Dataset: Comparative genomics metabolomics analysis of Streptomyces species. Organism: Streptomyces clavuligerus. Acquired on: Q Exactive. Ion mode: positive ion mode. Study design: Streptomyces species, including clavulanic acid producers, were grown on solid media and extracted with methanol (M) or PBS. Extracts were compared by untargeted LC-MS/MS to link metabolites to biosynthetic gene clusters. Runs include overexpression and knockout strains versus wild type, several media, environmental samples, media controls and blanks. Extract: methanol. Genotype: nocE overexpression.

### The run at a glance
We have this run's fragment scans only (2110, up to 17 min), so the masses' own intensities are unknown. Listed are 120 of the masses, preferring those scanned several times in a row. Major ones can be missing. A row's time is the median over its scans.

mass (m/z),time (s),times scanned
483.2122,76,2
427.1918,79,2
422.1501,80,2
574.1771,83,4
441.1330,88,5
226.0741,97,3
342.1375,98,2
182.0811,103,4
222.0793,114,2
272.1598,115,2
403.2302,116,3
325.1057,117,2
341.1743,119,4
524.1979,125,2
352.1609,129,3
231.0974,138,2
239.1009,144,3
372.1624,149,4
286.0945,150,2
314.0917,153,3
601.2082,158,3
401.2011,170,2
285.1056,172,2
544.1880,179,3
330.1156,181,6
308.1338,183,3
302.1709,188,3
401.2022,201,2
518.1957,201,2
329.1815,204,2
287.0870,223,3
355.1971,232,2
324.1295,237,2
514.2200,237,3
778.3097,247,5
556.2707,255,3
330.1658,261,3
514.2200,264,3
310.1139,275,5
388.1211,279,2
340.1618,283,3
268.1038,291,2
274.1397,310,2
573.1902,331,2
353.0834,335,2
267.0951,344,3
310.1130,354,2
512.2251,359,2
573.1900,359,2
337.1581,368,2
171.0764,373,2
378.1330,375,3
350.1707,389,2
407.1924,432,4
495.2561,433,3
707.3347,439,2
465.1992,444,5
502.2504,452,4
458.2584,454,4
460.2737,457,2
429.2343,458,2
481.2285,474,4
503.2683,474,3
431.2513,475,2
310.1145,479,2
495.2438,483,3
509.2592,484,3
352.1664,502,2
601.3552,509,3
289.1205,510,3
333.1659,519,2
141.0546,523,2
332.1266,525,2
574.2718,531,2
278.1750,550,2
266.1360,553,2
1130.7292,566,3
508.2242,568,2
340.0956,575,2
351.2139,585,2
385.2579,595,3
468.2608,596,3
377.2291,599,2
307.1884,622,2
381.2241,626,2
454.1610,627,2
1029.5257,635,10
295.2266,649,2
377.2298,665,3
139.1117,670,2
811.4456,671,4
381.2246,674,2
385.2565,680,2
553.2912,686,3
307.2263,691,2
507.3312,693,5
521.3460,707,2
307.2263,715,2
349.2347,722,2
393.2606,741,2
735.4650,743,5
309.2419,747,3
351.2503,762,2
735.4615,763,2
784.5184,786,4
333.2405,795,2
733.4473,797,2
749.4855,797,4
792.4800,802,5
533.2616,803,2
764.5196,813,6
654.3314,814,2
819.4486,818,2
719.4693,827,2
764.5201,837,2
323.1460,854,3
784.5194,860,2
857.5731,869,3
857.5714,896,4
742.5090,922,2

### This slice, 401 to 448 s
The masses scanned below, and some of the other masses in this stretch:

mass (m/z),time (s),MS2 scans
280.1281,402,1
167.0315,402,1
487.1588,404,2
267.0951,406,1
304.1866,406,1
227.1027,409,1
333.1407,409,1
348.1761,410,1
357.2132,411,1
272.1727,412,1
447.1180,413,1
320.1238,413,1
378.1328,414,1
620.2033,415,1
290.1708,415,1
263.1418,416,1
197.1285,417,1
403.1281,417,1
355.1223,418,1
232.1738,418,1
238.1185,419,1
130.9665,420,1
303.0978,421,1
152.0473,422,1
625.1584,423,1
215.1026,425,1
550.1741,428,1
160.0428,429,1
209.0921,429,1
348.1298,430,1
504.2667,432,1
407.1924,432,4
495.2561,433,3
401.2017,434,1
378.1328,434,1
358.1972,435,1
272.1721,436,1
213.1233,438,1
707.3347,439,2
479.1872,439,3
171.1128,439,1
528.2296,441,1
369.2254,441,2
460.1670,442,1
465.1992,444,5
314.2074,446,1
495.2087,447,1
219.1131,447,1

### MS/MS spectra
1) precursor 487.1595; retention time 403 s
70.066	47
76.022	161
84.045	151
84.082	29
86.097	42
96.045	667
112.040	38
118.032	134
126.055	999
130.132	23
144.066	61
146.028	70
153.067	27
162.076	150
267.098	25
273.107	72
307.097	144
Tentatively Mycothiol, CC(=O)NC(CS)C(=O)NC1C(OC2C(O)C(O)C(O)C(O)C2O)OC(CO)C(O)C1O or a related isomer (C17H30N2O12S, [M+H]+).
Peak assignments: 307.097: C11H19N2O6S+ loss of C6H12O6 | 273.107: C15H17N2OS+ | 162.076: C6H12NO4+ | 146.028: C5H8NO2S+ | 144.066: C6H10NO3+ | 126.055: C6H8NO2+ | 118.032: C4H8NOS+ | 96.045: C5H6NO+ | 86.097: C5H12N+ | 84.045: C4H6NO+ | 76.022: C2H6NS+ | 70.066: C4H8N+
Candidates for C17H30N2O12S [M+H]+, with the chance of each: Mycothiol, CC(=O)NC(CS)C(=O)NC1C(OC2C(O)C(O)C(O)C(O)C2O)OC(CO)C(O)C1O (0.29) | other (0.71)

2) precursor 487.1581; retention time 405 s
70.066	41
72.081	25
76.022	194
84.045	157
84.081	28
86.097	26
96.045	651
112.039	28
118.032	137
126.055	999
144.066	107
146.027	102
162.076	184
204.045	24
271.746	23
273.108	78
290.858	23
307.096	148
Tentatively Mycothiol, CC(=O)NC(CS)C(=O)NC1C(OC2C(O)C(O)C(O)C(O)C2O)OC(CO)C(O)C1O or a related isomer (C17H30N2O12S, [M+H]+).
Peak assignments: 307.096: C11H19N2O6S+ loss of C6H12O6 | 273.108: C11H17N2O6+ | 162.076: C6H12NO4+ | 146.027: C5H8NO2S+ | 144.066: C6H10NO3+ | 126.055: C6H8NO2+ | 118.032: C4H8NOS+ | 96.045: C5H6NO+ | 84.045: C4H6NO+ | 76.022: C2H6NS+ | 70.066: C4H8N+
Candidates for C17H30N2O12S [M+H]+, with the chance of each: Mycothiol, CC(=O)NC(CS)C(=O)NC1C(OC2C(O)C(O)C(O)C(O)C2O)OC(CO)C(O)C1O (0.29) | other (0.71)

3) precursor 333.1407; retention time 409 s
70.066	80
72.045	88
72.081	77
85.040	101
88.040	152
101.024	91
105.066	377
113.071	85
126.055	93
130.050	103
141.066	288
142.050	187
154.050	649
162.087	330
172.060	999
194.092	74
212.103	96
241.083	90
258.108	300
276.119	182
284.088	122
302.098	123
Ion C12H21N4O7+, likely [M+H]+ of C12H20N4O7; structure open.
Peak assignments: 302.098: C11H16N3O7+ loss of CH5N | 284.088: C11H14N3O6+ | 276.119: C10H18N3O6+ loss of C2H3NO | 258.108: C10H16N3O5+ loss of C2H5NO2 | 241.083: C10H13N2O5+ loss of C2H8N2O2 | 212.103: C9H14N3O3+ loss of C3H7NO4 | 194.092: C9H12N3O2+ loss of C3H9NO5 | 172.060: C7H10NO4+ loss of C5H11N3O3 | 162.087: C5H12N3O3+ loss of C7H9NO4 | 154.050: C7H8NO3+ loss of C5H13N3O4 | 142.050: C6H8NO3+ loss of C6H13N3O4 | 141.066: C6H9N2O2+ loss of C6H12N2O5 | 130.050: C5H8NO3+ | 126.055: C6H8NO2+ | 113.071: C5H9N2O+ | 105.066: C3H9N2O2+ | 101.024: C4H5O3+ | 88.040: C3H6NO2+ | 85.040: C3H5N2O+ | 72.081: C4H10N+ | 72.045: C3H6NO+ | 70.066: C4H8N+

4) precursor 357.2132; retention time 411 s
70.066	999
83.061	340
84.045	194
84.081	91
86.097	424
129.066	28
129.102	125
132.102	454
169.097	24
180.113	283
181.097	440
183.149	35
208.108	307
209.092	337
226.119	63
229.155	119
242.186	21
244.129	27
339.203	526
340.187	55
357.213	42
Ion C16H29N4O5+, likely [M+H]+ of C16H28N4O5; structure open.
Peak assignments: 357.213: C16H29N4O5+ precursor | 340.187: C16H26N3O5+ loss of NH3 | 339.203: C16H27N4O4+ loss of H2O | 229.155: C11H21N2O3+ loss of C5H8N2O2 | 226.119: C10H16N3O3+ loss of C6H13NO2 | 209.092: C10H13N2O3+ loss of C6H16N2O2 | 208.108: C10H14N3O2+ loss of C6H15NO3 | 181.097: C9H13N2O2+ loss of C7H16N2O3 | 180.113: C9H14N3O+ loss of C7H15NO4 | 132.102: C6H14NO2+ | 129.102: C6H13N2O+ | 86.097: C5H12N+ | 84.081: C5H10N+ | 84.045: C4H6NO+ | 83.061: C4H7N2+ | 70.066: C4H8N+

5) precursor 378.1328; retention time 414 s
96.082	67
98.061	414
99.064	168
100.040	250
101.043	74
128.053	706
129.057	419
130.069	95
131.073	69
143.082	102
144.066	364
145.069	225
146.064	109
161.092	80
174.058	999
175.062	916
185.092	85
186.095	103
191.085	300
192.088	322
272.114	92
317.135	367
Best ion formula, uncertain: C14H24N3O7S+.
Peak assignments: 317.135: C13H21N2O7+ loss of CH3NS | 272.114: C12H18NO6+ loss of C2H6N2OS | 191.085: C7H15N2O2S+ loss of C7H9NO5 | 186.095: C9H16NOS+ loss of C5H8N2O6 | 185.092: C8H13N2O3+ loss of C6H11NO4S | 174.058: C7H12NO2S+ | 161.092: C6H13N2O3+ | 146.064: C6H12NOS+ | 145.069: C7H13OS+ | 144.066: C6H10NO3+ | 143.082: C6H11N2O2+ | 130.069: C6H12NS+ | 129.057: C9H7N+• | 128.053: C6H10NS+ | 100.040: C4H6NO2+ | 98.061: C5H8NO+ | 96.082: C6H10N+

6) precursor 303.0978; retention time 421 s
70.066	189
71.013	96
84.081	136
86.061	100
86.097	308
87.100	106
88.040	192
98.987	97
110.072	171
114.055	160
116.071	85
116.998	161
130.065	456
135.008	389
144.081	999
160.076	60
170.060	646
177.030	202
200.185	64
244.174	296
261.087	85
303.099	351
Best ion formula, uncertain: C15H15N2O5+. This ion alone may not settle the call.
Peak assignments: 303.099: C15H15N2O5+ precursor | 261.087: C13H13N2O4+ loss of C2H2O | 177.030: C8H5N2O3+ loss of C7H10O2 | 170.060: C11H8NO+ loss of C4H7NO4 | 160.076: C10H10NO+ loss of C5H5NO4 | 144.081: C10H10N+ loss of C5H5NO5 | 130.065: C9H8N+ loss of C6H7NO5 | 116.071: C5H10NO2+ loss of C10H5NO3 | 114.055: C5H8NO2+ loss of C10H7NO3 | 88.040: C3H6NO2+ | 86.061: C4H8NO+ | 84.081: C5H10N+ | 71.013: C3H3O2+ | 70.066: C4H8N+

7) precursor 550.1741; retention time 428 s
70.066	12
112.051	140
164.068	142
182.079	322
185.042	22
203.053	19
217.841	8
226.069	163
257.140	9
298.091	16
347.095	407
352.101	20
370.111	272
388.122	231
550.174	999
Ion C20H33NNaO15+, likely [M+Na]+ of C20H33NO15; structure open.
Peak assignments: 550.174: C20H33NNaO15+ precursor | 388.122: C14H23NNaO10+ loss of C6H10O5 | 370.111: C14H21NNaO9+ loss of C6H12O6 | 352.101: C14H19NNaO8+ loss of C6H14O7 | 347.095: C12H20NaO10+ | 226.069: C8H13NNaO5+ | 203.053: C6H12NaO6+ | 185.042: C6H10NaO5+ | 182.079: C7H13NNaO3+ | 164.068: C7H11NNaO2+

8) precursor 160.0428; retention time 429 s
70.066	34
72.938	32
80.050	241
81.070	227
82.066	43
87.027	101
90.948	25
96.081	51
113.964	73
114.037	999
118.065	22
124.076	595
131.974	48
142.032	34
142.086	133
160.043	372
Best ion formula, uncertain: C6H10NO2S+.
Peak assignments: 160.043: C6H10NO2S+ precursor | 114.037: C5H8NS+ loss of CH2O2 | 96.081: C6H10N+ loss of O2S | 87.027: C4H7S+ loss of C2H3NO2 | 82.066: C5H8N+ loss of CH2O2S | 81.070: C6H9+ loss of HNO2S | 80.050: C5H6N+ loss of CH4O2S

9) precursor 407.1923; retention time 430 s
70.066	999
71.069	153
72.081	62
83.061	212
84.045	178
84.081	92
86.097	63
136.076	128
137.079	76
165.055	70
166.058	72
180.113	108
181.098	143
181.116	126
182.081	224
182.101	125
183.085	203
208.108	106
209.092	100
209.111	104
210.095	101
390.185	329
Tentatively Gln-Pro-Tyr, NC(=O)CCC(N)C(=O)N1CCCC1C(=O)NC(Cc1ccc(O)cc1)C(=O)O or a related isomer (C19H26N4O6, [M+H]+).
Peak assignments: 209.092: C10H13N2O3+ loss of C9H14N2O3 | 208.108: C10H14N3O2+ loss of C9H13NO4 | 182.081: C9H12NO3+ | 181.098: C9H13N2O2+ | 165.055: C9H9O3+ | 136.076: C8H10NO+ | 86.097: C5H12N+ | 84.081: C5H10N+ | 84.045: C4H6NO+ | 83.061: C4H7N2+ | 72.081: C4H10N+ | 70.066: C4H8N+
Candidates for C19H26N4O6 [M+H]+, with the chance of each: Gln-Pro-Tyr, NC(=O)CCC(N)C(=O)N1CCCC1C(=O)NC(Cc1ccc(O)cc1)C(=O)O (0.20) | other (0.80)

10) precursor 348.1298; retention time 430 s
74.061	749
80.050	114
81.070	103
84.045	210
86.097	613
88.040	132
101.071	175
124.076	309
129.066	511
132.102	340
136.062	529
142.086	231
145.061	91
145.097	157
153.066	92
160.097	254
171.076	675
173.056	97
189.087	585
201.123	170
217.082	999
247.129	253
Small ions: 173.056 C6H9N2O4+, 171.076 C7H11N2O3+, 160.097 C7H14NO3+, 153.066 C7H9N2O2+, 145.097 C6H13N2O2+, 142.086 C7H12NO2+, 136.062 C5H6N5+, 132.102 C6H14NO2+, 129.066 C5H9N2O2+, 124.076 C7H10NO+, 101.071 C4H9N2O+, 88.040 C3H6NO2+, 86.097 C5H12N+, 84.045 C4H6NO+, 81.070 C6H9+, 80.050 C5H6N+, 74.061 C3H8NO+. Formula candidates: C15H18N5O5+ 0.48.

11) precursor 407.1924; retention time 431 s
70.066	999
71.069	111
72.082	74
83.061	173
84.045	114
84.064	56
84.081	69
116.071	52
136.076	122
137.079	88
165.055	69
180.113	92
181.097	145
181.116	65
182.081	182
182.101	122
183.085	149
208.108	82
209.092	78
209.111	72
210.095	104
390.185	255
Tentatively Gln-Pro-Tyr, NC(=O)CCC(N)C(=O)N1CCCC1C(=O)NC(Cc1ccc(O)cc1)C(=O)O or a related isomer (C19H26N4O6, [M+H]+).
Peak assignments: 209.092: C10H13N2O3+ loss of C9H14N2O3 | 208.108: C10H14N3O2+ loss of C9H13NO4 | 182.081: C9H12NO3+ | 181.097: C9H13N2O2+ | 180.113: C9H14N3O+ | 165.055: C9H9O3+ | 136.076: C8H10NO+ | 116.071: C5H10NO2+ | 84.081: C5H10N+ | 84.045: C4H6NO+ | 83.061: C4H7N2+ | 72.082: C4H10N+ | 70.066: C4H8N+
Candidates for C19H26N4O6 [M+H]+, with the chance of each: Gln-Pro-Tyr, NC(=O)CCC(N)C(=O)N1CCCC1C(=O)NC(Cc1ccc(O)cc1)C(=O)O (0.20) | other (0.80)

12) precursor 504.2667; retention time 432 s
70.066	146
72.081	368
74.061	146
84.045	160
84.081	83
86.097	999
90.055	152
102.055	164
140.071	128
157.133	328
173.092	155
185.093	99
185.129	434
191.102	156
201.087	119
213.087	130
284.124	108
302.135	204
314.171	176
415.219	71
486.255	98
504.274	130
Ion C21H38N5O9+, likely [M+H]+ of C21H37N5O9; structure open.
Peak assignments: 486.255: C21H36N5O8+ loss of H2O | 415.219: C18H31N4O7+ loss of C3H7NO2 | 314.171: C14H24N3O5+ loss of C7H14N2O4 | 302.135: C12H20N3O6+ | 284.124: C12H18N3O5+ | 213.087: C9H13N2O4+ | 201.087: C8H13N2O4+ | 191.102: C7H15N2O4+ | 185.129: C9H17N2O2+ | 185.093: C8H13N2O3+ | 173.092: C7H13N2O3+ | 157.133: C8H17N2O+ | 140.071: C7H10NO2+ | 102.055: C4H8NO2+ | 90.055: C3H8NO2+ | 86.097: C5H12N+ | 84.081: C5H10N+ | 84.045: C4H6NO+ | 74.061: C3H8NO+ | 72.081: C4H10N+ | 70.066: C4H8N+

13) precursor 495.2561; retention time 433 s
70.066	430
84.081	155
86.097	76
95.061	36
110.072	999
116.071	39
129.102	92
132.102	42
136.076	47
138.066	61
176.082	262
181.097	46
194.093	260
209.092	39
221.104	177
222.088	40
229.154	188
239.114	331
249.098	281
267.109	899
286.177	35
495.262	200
Ion C22H35N6O7+, likely [M+H]+ of C22H34N6O7; structure open. Class: Polypeptides.
Peak assignments: 495.262: C22H35N6O7+ precursor | 267.109: C11H15N4O4+ | 229.154: C11H21N2O3+ | 222.088: C10H12N3O3+ | 221.104: C10H13N4O2+ | 194.093: C9H12N3O2+ | 181.097: C9H13N2O2+ | 176.082: C9H10N3O+ | 138.066: C6H8N3O+ | 136.076: C8H10NO+ | 132.102: C6H14NO2+ | 129.102: C6H13N2O+ | 110.072: C5H8N3+ | 86.097: C5H12N+ | 84.081: C5H10N+ | 70.066: C4H8N+

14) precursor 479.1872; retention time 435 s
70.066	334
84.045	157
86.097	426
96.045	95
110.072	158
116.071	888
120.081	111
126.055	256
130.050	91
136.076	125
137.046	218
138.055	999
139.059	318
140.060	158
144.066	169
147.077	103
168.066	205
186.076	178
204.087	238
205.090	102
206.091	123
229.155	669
Ion C19H31N2O12+, likely [M+H]+ of C19H30N2O12; structure open.
Peak assignments: 229.155: C11H21N2O3+ | 204.087: C8H14NO5+ | 186.076: C8H12NO4+ | 168.066: C8H10NO3+ | 147.077: C5H11N2O3+ | 144.066: C6H10NO3+ | 138.055: C7H8NO2+ | 136.076: C8H10NO+ | 130.050: C5H8NO3+ | 126.055: C6H8NO2+ | 120.081: C8H10N+ | 116.071: C5H10NO2+ | 96.045: C5H6NO+ | 86.097: C5H12N+ | 84.045: C4H6NO+ | 70.066: C4H8N+

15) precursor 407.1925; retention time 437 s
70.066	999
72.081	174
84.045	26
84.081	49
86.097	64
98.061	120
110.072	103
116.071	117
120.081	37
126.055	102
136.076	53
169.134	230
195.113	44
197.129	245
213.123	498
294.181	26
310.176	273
Ion C19H27N4O6+, likely [M+H]+ of C19H26N4O6; structure open. A better scan would help confirm this.
Peak assignments: 310.176: C15H24N3O4+ loss of C4H3NO2 | 213.123: C10H17N2O3+ loss of C9H10N2O3 | 197.129: C10H17N2O2+ | 195.113: C10H15N2O2+ | 169.134: C9H17N2O+ | 136.076: C8H10NO+ | 126.055: C6H8NO2+ | 116.071: C5H10NO2+ | 110.072: C5H8N3+ | 98.061: C5H8NO+ | 86.097: C5H12N+ | 84.081: C5H10N+ | 72.081: C4H10N+ | 70.066: C4H8N+
Candidates for C19H26N4O6 [M+H]+, with the chance of each: Gln-Pro-Tyr, NC(=O)CCC(N)C(=O)N1CCCC1C(=O)NC(Cc1ccc(O)cc1)C(=O)O (0.16) | other (0.84)

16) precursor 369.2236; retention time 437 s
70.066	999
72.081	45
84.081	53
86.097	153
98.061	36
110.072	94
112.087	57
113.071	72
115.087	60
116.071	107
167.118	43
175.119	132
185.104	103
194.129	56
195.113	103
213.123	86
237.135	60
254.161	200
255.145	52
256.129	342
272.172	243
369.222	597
Small ions: 116.071 C5H10NO2+, 115.087 C5H11N2O+, 113.071 C5H9N2O+, 112.087 C5H10N3+, 110.072 C5H8N3+, 86.097 C5H12N+, 84.081 C5H10N+.

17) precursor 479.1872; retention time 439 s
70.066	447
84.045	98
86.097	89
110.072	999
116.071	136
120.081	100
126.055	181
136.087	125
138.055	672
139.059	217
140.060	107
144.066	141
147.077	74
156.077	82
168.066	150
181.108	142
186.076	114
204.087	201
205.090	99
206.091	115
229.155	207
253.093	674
Ion C19H31N2O12+, likely [M+H]+ of C19H30N2O12; structure open.
Peak assignments: 253.093: C9H17O8+ | 229.155: C11H21N2O3+ | 204.087: C8H14NO5+ | 186.076: C8H12NO4+ | 181.108: C7H17O5+ | 168.066: C8H10NO3+ | 147.077: C5H11N2O3+ | 144.066: C6H10NO3+ | 138.055: C7H8NO2+ | 126.055: C6H8NO2+ | 120.081: C8H10N+ | 116.071: C5H10NO2+ | 86.097: C5H12N+ | 84.045: C4H6NO+ | 70.066: C4H8N+

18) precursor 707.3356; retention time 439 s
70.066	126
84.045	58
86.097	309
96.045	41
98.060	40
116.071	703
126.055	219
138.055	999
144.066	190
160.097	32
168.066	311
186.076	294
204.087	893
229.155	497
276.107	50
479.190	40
Ion C30H51N4O15+, likely [M+H]+ of C30H50N4O15; structure open.
Peak assignments: 479.190: C19H31N2O12+ | 229.155: C11H21N2O3+ | 204.087: C8H14NO5+ | 186.076: C8H12NO4+ | 168.066: C8H10NO3+ | 144.066: C6H10NO3+ | 138.055: C7H8NO2+ | 126.055: C6H8NO2+ | 116.071: C5H10NO2+ | 96.045: C5H6NO+ | 86.097: C5H12N+ | 84.045: C4H6NO+ | 70.066: C4H8N+

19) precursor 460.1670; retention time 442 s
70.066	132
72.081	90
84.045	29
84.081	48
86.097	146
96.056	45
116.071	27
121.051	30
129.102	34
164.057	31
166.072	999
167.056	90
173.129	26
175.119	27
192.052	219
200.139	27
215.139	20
Best ion formula, uncertain: C17H26N5O10+.
Peak assignments: 96.056: C4H6N3+ | 86.097: C5H12N+ | 84.081: C5H10N+ | 72.081: C4H10N+ | 70.066: C4H8N+

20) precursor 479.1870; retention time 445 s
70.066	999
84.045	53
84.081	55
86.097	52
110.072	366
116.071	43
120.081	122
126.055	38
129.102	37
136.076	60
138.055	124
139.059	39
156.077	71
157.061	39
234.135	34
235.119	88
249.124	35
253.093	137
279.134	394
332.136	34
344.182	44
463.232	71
[M+H-H2O]+ of C19H32N2O13; probably (NAG)(NAM)-None, CC(=O)NC1C(OC2C(CO)OC(O)C(NC(C)=O)C2OC(C)C(=O)O)OC(CO)C(O)C1O or a near isomer. A better scan would help confirm this.
Peak assignments: 279.134: C14H19N2O4+ | 253.093: C9H17O8+ | 138.055: C7H8NO2+ | 136.076: C8H10NO+ | 120.081: C8H10N+ | 116.071: C5H10NO2+ | 86.097: C5H12N+ | 84.081: C5H10N+ | 84.045: C4H6NO+ | 70.066: C4H8N+
Candidates, with the chance of each: (NAG)(NAM)-None, CC(=O)NC1C(OC2C(CO)OC(O)C(NC(C)=O)C2OC(C)C(=O)O)OC(CO)C(O)C1O as [M+H-H2O]+ (0.13) | (NAG)(anNAM)-None, CC(=O)NC1C(OC2C3COC(O3)C(NC(C)=O)C2OC(C)C(=O)O)OC(CO)C(O)C1O as [M+H]+ (0.04) | other (0.83)

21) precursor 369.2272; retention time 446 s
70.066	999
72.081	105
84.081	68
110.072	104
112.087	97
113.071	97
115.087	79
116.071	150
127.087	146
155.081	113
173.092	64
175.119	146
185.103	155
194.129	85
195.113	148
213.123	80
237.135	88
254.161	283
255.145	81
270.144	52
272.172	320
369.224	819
Small ions: 155.081 C7H11N2O2+, 127.087 C6H11N2O+, 116.071 C5H10NO2+, 115.087 C5H11N2O+, 113.071 C5H9N2O+, 112.087 C5H10N3+, 110.072 C5H8N3+, 84.081 C5H10N+, 72.081 C4H10N+, 70.066 C4H8N+.

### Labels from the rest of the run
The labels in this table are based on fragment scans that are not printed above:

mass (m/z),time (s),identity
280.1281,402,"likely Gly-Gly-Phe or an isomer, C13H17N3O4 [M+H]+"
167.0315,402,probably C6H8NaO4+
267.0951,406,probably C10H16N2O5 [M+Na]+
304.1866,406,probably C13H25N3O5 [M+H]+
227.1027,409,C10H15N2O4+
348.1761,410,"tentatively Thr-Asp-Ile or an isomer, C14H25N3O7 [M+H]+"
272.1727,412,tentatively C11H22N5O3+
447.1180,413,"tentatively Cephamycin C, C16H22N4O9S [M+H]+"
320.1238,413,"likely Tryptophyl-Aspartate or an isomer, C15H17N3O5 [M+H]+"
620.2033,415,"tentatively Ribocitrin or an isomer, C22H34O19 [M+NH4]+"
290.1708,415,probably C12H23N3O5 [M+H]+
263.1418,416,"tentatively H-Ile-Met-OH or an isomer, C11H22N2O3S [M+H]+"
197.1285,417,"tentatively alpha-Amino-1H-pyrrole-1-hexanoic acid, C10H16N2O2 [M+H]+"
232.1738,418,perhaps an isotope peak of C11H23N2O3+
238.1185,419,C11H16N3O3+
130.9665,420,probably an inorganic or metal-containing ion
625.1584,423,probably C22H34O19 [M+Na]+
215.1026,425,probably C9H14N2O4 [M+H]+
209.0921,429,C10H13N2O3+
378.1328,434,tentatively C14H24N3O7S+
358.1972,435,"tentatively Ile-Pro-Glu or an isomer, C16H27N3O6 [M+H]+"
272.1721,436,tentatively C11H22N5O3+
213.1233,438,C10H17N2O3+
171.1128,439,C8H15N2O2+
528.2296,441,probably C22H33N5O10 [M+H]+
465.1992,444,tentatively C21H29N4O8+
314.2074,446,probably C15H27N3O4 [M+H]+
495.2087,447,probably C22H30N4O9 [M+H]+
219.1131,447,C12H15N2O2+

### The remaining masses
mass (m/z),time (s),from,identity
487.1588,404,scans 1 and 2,"tentatively Mycothiol or an isomer, C17H30N2O12S [M+H]+"
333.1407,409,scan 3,probably C12H20N4O7 [M+H]+
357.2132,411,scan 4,probably C16H28N4O5 [M+H]+
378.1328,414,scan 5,tentatively C14H24N3O7S+
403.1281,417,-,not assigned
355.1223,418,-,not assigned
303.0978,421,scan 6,tentatively C15H15N2O5+
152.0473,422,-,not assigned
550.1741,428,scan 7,probably C20H33NO15 [M+Na]+
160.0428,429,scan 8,tentatively C6H10NO2S+
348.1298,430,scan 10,not assigned
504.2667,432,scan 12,probably C21H37N5O9 [M+H]+
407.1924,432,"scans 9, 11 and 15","tentatively Gln-Pro-Tyr or an isomer, C19H26N4O6 [M+H]+"
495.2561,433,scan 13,probably C22H34N6O7 [M+H]+
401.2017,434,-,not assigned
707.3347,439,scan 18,probably C30H50N4O15 [M+H]+
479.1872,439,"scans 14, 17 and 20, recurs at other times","likely (NAG)(NAM)-None or an isomer, C19H32N2O13 [M+H-H2O]+ (perhaps background, or a peak's tail)"
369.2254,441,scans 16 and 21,not assigned
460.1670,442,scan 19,tentatively C17H26N5O10+